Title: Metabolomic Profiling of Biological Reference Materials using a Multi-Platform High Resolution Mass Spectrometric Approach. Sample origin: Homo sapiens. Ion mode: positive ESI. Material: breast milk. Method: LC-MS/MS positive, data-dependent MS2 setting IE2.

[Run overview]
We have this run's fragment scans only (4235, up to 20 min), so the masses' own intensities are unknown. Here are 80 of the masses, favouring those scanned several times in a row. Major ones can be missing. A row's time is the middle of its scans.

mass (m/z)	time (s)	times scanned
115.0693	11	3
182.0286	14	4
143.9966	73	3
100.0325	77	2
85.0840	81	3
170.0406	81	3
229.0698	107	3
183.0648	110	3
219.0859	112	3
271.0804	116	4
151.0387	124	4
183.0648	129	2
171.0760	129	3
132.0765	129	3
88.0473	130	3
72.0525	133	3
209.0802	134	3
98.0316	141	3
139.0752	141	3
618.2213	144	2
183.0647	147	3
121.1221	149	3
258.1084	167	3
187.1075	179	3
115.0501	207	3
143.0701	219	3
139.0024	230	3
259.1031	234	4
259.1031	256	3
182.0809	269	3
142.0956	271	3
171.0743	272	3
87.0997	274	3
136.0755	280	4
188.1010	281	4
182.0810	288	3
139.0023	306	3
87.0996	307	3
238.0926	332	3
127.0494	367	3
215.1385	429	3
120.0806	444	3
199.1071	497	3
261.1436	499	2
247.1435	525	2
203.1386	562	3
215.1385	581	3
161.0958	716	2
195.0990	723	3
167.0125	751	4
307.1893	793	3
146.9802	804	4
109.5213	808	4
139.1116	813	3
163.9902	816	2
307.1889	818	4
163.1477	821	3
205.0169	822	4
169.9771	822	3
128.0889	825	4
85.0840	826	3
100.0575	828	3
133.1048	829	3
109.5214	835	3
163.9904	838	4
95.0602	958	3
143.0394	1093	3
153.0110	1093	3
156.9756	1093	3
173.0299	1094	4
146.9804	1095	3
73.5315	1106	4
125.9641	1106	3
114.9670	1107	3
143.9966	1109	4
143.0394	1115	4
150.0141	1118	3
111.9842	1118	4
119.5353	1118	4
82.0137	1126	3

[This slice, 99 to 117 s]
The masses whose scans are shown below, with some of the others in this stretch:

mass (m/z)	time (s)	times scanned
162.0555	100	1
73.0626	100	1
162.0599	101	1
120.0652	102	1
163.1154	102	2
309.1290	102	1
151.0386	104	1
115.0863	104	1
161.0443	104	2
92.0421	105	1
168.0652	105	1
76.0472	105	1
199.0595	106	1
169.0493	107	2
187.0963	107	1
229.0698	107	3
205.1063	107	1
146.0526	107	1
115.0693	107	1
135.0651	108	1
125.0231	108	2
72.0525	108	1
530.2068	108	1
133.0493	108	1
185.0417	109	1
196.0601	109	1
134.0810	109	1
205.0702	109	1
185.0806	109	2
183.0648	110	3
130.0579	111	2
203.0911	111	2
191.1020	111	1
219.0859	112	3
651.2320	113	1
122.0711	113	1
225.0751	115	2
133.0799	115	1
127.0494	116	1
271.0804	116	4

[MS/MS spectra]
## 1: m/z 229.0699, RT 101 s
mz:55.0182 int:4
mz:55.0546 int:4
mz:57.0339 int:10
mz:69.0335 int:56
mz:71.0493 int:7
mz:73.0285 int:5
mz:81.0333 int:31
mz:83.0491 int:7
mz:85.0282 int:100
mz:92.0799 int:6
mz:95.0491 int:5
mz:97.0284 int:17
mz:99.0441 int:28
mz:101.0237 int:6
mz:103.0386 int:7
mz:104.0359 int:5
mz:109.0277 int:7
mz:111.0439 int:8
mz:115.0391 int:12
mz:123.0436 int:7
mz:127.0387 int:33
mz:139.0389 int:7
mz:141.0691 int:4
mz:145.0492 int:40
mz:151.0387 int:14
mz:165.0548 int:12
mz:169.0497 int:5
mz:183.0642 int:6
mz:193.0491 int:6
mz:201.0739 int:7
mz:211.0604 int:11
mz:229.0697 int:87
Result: The ion is C10H13O6+. Estimated probability 1.00.
Peaks:
229.0697 C10H13O6+ (precursor)
211.0604 C10H11O5+
193.0491 C10H9O4+
183.0642 C9H11O4+
169.0497 C8H9O4+
165.0548 C9H9O3+
151.0387 C8H7O3+
145.0492 C6H9O4+
139.0389 C7H7O3+
127.0387 C6H7O3+
123.0436 C7H7O2+
115.0391 C5H7O3+
111.0439 C6H7O2+
109.0277 C6H5O2+
103.0386 C4H7O3+
101.0237 C4H5O3+
99.0441 C5H7O2+
97.0284 C5H5O2+
95.0491 C6H7O+
85.0282 C4H5O2+
83.0491 C5H7O+
81.0333 C5H5O+
73.0285 C3H5O2+
71.0493 C4H7O+
69.0335 C4H5O+
57.0339 C3H5O+
55.0546 C4H7+
55.0182 C3H3O+

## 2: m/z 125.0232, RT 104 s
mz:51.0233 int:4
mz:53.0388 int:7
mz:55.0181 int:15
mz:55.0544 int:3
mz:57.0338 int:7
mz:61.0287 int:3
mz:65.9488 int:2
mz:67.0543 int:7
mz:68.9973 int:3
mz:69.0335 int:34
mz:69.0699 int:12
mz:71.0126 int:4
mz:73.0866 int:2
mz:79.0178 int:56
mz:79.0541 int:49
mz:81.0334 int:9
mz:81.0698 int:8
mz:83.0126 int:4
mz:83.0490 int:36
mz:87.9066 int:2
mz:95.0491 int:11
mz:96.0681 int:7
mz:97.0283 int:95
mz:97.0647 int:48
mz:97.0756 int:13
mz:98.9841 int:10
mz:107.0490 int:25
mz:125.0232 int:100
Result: Ion C6H5O3+, likely [M+H]+ of C6H4O3; structure open.

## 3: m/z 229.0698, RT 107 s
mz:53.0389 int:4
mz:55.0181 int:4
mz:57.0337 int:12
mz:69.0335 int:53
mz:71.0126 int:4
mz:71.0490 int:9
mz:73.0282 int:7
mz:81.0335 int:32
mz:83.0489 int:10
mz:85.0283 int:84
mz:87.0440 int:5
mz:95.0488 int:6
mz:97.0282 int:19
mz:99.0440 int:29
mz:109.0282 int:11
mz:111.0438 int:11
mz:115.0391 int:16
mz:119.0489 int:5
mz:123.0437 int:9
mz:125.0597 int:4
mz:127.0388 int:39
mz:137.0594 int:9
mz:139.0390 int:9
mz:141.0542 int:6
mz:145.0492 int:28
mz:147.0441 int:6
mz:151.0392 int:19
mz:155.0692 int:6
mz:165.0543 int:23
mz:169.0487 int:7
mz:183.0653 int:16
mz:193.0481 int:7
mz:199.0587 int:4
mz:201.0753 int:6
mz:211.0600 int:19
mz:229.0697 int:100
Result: The ion is C10H13O6+. Estimated probability 1.00.
Peaks:
229.0697 C10H13O6+ (precursor)
211.0600 C10H11O5+
201.0753 C9H13O5+
183.0653 C9H11O4+
169.0487 C8H9O4+
165.0543 C9H9O3+
155.0692 C8H11O3+
151.0392 C8H7O3+
147.0441 C9H7O2+
145.0492 C6H9O4+
141.0542 C7H9O3+
139.0390 C7H7O3+
137.0594 C8H9O2+
127.0388 C6H7O3+
125.0597 C7H9O2+
123.0437 C7H7O2+
119.0489 C8H7O+
115.0391 C5H7O3+
111.0438 C6H7O2+
109.0282 C6H5O2+
99.0440 C5H7O2+
97.0282 C5H5O2+
95.0488 C6H7O+
87.0440 C4H7O2+
85.0283 C4H5O2+
83.0489 C5H7O+
81.0335 C5H5O+
73.0282 C3H5O2+
71.0490 C4H7O+
71.0126 C3H3O2+
69.0335 C4H5O+
57.0337 C3H5O+
55.0181 C3H3O+
53.0389 C4H5+

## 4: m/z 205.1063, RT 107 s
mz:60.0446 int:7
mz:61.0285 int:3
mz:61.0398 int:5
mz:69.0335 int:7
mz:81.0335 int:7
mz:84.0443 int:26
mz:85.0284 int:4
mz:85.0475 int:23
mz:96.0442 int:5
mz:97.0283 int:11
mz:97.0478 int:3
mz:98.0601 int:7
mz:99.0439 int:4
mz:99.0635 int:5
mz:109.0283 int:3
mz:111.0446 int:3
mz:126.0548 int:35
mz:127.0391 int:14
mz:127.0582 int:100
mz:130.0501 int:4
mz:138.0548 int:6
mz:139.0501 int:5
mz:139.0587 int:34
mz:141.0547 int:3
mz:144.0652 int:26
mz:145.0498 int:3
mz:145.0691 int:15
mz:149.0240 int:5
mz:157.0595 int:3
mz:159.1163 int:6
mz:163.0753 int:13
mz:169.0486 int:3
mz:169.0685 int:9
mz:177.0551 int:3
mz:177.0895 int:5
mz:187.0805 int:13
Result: Fragments with one fitting formula: 144.0652 C6H10NO3+, 126.0548 C6H8NO2+, 98.0601 C5H8NO+, 84.0443 C4H6NO+, 69.0335 C4H5O+, 60.0446 C2H6NO+. Possible markers: 84.0443 (glutamate or glutamine fragment).

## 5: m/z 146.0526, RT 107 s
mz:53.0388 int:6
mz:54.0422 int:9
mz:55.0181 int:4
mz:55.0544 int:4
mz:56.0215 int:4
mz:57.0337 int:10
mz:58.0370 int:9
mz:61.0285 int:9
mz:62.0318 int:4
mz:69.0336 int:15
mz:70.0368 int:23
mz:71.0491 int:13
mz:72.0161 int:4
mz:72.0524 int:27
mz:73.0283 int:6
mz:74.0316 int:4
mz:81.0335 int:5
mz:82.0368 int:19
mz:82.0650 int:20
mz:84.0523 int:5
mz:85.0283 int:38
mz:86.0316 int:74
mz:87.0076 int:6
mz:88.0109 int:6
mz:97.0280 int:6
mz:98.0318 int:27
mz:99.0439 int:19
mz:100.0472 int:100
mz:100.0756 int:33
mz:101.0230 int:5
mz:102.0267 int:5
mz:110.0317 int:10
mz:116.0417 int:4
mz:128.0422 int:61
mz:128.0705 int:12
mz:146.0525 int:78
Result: The ion is C6H9O4+. The selected precursor is its M+1 isotope peak.

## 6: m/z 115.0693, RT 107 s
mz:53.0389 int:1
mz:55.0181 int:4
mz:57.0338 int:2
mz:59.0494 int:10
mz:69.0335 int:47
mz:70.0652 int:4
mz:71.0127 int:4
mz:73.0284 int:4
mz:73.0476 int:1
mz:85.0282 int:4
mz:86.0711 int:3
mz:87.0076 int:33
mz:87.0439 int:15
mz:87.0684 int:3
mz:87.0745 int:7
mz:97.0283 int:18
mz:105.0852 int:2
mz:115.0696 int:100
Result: Best ion formula, uncertain: C4H8N3O+. The selected precursor is its M+1 isotope peak.

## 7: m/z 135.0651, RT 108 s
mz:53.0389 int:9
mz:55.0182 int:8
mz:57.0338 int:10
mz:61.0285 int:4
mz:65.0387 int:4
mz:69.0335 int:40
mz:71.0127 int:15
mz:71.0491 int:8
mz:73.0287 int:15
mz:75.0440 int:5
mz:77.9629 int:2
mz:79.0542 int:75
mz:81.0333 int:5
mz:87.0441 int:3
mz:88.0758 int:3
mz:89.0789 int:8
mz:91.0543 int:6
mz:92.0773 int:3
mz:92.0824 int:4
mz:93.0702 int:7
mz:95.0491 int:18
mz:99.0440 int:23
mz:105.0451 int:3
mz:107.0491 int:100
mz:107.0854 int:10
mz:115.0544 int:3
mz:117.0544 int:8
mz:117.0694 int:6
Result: Ion C5H11O4+, likely [M+H]+ of C5H10O4; structure open.

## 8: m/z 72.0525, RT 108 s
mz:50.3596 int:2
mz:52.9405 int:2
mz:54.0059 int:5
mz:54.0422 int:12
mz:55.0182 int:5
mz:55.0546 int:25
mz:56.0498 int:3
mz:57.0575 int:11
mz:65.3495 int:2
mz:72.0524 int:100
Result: Best ion formula, uncertain: C4H7O+. The selected precursor is its M+1 isotope peak.

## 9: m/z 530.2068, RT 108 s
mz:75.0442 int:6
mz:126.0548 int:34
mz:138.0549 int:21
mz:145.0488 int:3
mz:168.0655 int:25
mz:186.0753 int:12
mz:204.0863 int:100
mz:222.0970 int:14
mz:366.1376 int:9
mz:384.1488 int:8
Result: Ion C20H36NO15+, likely [M+H]+ of C20H35NO15; structure open. Estimated probability 0.99. Class: Organooxygen compounds.
Candidates for C20H35NO15 [M+H]+, with the chance of each:
Glycan Le-X Trisaccharide, CC(=O)NC1C(O)OC(CO)C(OC2OC(CO)C(O)C(O)C2O)C1OC1OC(C)C(O)C(O)C1O: 0.10
globo-H, CC(=O)NC1C(O)OC(CO)C(O)C1OC1OC(CO)C(O)C(O)C1OC1OC(C)C(O)C(O)C1O: 0.07
Lewis X Trisaccharide, CC(=O)NC(C=O)C(OC1OC(C)C(O)C(O)C1O)C(OC1OC(CO)C(O)C(O)C1O)C(O)CO: 0.05
Glycan Le-A Trisaccharide, CC(=O)NC1C(O)OC(CO)C(OC2OC(C)C(O)C(O)C2O)C1OC1OC(CO)C(O)C(O)C1O: 0.04
CC(=O)NC(C=O)C(OC1OC(CO)C(O)C(O)C1O)C(OC1OC(C)C(O)C(O)C1O)C(O)CO: 0.03
something else: 0.71
Peaks:
384.1488 C14H26NO11+
222.0970 C8H16NO6+
204.0863 C8H14NO5+
186.0753 C8H12NO4+
168.0655 C8H10NO3+
138.0549 C7H8NO2+
126.0548 C6H8NO2+
75.0442 C3H7O2+

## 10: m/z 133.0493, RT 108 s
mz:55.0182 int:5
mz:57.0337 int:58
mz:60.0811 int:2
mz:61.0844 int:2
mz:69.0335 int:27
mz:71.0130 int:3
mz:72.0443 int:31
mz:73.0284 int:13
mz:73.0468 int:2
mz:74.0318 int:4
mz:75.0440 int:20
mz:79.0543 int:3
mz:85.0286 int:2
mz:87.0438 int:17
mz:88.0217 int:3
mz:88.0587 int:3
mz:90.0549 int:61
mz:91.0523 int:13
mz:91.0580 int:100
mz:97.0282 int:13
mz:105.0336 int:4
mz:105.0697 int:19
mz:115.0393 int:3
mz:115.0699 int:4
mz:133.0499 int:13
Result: Best ion formula, uncertain: C5H9O4+.

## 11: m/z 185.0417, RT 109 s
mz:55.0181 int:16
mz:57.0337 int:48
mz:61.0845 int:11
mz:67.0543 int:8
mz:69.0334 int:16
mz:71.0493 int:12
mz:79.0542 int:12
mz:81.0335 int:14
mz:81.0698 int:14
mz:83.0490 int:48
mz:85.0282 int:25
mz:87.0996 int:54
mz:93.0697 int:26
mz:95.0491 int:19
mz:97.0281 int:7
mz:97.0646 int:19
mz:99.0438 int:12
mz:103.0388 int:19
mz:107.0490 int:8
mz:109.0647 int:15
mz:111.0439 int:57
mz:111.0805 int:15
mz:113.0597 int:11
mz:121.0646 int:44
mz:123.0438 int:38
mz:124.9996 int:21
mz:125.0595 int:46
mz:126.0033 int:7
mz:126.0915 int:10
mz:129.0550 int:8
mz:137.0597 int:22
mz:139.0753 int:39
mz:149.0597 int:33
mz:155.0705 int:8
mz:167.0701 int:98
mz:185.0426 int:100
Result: Best ion formula, uncertain: C6H10NaO5+.

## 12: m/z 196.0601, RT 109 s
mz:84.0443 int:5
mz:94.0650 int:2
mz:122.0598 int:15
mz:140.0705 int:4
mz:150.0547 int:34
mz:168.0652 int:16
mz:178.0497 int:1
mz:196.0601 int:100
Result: The ion is C9H10NO4+. Estimated probability 1.00.
Peaks:
196.0601 C9H10NO4+ (precursor)
168.0652 C8H10NO3+
150.0547 C8H8NO2+
140.0705 C7H10NO2+
122.0598 C7H8NO+
94.0650 C6H8N+
84.0443 C4H6NO+

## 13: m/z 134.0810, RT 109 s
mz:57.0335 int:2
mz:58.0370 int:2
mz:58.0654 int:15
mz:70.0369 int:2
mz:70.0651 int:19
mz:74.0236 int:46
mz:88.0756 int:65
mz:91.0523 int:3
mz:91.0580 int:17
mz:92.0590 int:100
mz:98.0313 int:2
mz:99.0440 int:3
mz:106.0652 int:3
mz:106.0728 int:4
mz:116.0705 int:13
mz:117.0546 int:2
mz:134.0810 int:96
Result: Ion C5H12NO3+, likely [M+H]+ of C5H11NO3; structure open. Estimated probability 0.97. Class: Carboxylic acids and derivatives.
Candidates for C5H11NO3 [M+H]+, with the chance of each:
2-amino-4-hydroxypentanoic acid, CC(O)CC(N)C(=O)O: 0.21
2-Amino-4-hydroxy-3-methylbutanoic acid, CC(CO)C(N)C(=O)O: 0.05
CCC(O)C(N)C(=O)O: 0.04
something else: 0.70
Peaks:
134.0810 C5H12NO3+ (precursor)
116.0705 C5H10NO2+
88.0756 C4H10NO+
74.0236 C2H4NO2+
70.0651 C4H8N+
58.0654 C3H8N+

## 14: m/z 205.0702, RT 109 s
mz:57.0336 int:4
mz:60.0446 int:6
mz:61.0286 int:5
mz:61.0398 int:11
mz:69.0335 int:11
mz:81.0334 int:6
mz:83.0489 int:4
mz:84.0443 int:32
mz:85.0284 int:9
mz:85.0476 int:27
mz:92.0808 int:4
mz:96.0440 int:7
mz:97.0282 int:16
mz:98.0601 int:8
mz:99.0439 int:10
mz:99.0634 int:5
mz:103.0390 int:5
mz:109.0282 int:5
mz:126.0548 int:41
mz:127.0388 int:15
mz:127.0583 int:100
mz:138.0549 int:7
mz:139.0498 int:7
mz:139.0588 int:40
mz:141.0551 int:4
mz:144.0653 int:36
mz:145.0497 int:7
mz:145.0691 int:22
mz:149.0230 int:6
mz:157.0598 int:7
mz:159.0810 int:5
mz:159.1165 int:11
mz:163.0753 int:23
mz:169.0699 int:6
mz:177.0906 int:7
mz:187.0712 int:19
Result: The ion is C8H13O6+. Another ion of the same compound would help confirm this. Some main peaks are unassigned, so the spectrum may be mixed.

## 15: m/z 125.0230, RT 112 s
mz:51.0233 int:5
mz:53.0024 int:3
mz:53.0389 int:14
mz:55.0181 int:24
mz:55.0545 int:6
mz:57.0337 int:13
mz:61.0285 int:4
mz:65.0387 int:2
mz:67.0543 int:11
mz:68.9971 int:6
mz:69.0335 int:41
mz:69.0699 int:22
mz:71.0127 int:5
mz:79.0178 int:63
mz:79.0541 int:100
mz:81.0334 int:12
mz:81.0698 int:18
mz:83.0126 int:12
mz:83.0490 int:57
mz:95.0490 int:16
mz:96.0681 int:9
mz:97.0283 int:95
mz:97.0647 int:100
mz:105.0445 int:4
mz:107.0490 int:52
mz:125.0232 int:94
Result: Ion C6H5O3+, likely [M+H]+ of C6H4O3; structure open.

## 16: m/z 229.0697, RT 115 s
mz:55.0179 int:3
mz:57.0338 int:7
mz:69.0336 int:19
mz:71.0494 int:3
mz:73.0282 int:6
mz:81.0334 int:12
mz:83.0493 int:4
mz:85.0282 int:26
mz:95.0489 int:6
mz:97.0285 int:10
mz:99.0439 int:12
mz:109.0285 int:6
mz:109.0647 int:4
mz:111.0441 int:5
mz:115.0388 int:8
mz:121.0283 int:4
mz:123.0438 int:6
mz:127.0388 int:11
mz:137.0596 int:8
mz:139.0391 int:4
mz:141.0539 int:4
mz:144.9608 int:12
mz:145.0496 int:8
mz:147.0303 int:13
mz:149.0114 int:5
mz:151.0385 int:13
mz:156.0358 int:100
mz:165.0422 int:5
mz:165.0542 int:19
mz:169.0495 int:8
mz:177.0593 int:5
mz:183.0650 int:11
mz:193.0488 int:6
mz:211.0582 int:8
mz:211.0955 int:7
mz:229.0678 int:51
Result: Mass differences fit CH2O2 to 183.0650, CH2O2 + H2O to 165.0542, C5H8O4 to 97.0285. Fragments with one fitting formula: 169.0495 C8H9O4+, 145.0496 C6H9O4+, 137.0596 C8H9O2+, 127.0388 C6H7O3+, 123.0438 C7H7O2+, 115.0388 C5H7O3+, 111.0441 C6H7O2+, 109.0285 C6H5O2+, 99.0439 C5H7O2+, 97.0285 C5H5O2+, 95.0489 C6H7O+, 85.0282 C4H5O2+, 81.0334 C5H5O+, 73.0282 C3H5O2+, 69.0336 C4H5O+, 57.0338 C3H5O+.

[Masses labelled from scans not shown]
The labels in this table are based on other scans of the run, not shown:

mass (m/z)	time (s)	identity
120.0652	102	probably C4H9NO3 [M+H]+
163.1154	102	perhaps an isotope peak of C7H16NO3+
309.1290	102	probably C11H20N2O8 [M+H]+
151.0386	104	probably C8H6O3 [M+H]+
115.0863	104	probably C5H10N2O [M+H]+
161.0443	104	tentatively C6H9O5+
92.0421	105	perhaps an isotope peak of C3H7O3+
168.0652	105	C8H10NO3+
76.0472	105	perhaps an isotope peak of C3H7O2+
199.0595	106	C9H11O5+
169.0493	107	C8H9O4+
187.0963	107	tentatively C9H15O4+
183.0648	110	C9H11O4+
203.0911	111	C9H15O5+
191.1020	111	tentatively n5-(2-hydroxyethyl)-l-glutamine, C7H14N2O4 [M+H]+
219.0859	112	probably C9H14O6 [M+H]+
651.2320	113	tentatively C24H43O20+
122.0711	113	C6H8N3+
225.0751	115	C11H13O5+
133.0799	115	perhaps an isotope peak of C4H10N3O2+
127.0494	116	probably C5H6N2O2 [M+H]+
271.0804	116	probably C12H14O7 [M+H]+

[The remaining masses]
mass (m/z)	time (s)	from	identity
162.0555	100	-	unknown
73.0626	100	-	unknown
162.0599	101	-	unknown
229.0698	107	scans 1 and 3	C10H13O6+
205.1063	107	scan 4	unknown
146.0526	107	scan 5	perhaps an isotope peak of C6H9O4+
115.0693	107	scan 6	perhaps an isotope peak of C4H8N3O+
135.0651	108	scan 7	probably C5H10O4 [M+H]+
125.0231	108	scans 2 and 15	probably C6H4O3 [M+H]+
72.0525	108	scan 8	perhaps an isotope peak of C4H7O+
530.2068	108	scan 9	probably C20H35NO15 [M+H]+
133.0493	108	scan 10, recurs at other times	tentatively C5H9O4+ (perhaps background, or a peak's tail)
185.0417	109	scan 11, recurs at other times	tentatively C6H10NaO5+ (perhaps background, or a peak's tail)
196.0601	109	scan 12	C9H10NO4+
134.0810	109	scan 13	probably C5H11NO3 [M+H]+
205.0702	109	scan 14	probably C8H13O6+ (the spectrum may be mixed)
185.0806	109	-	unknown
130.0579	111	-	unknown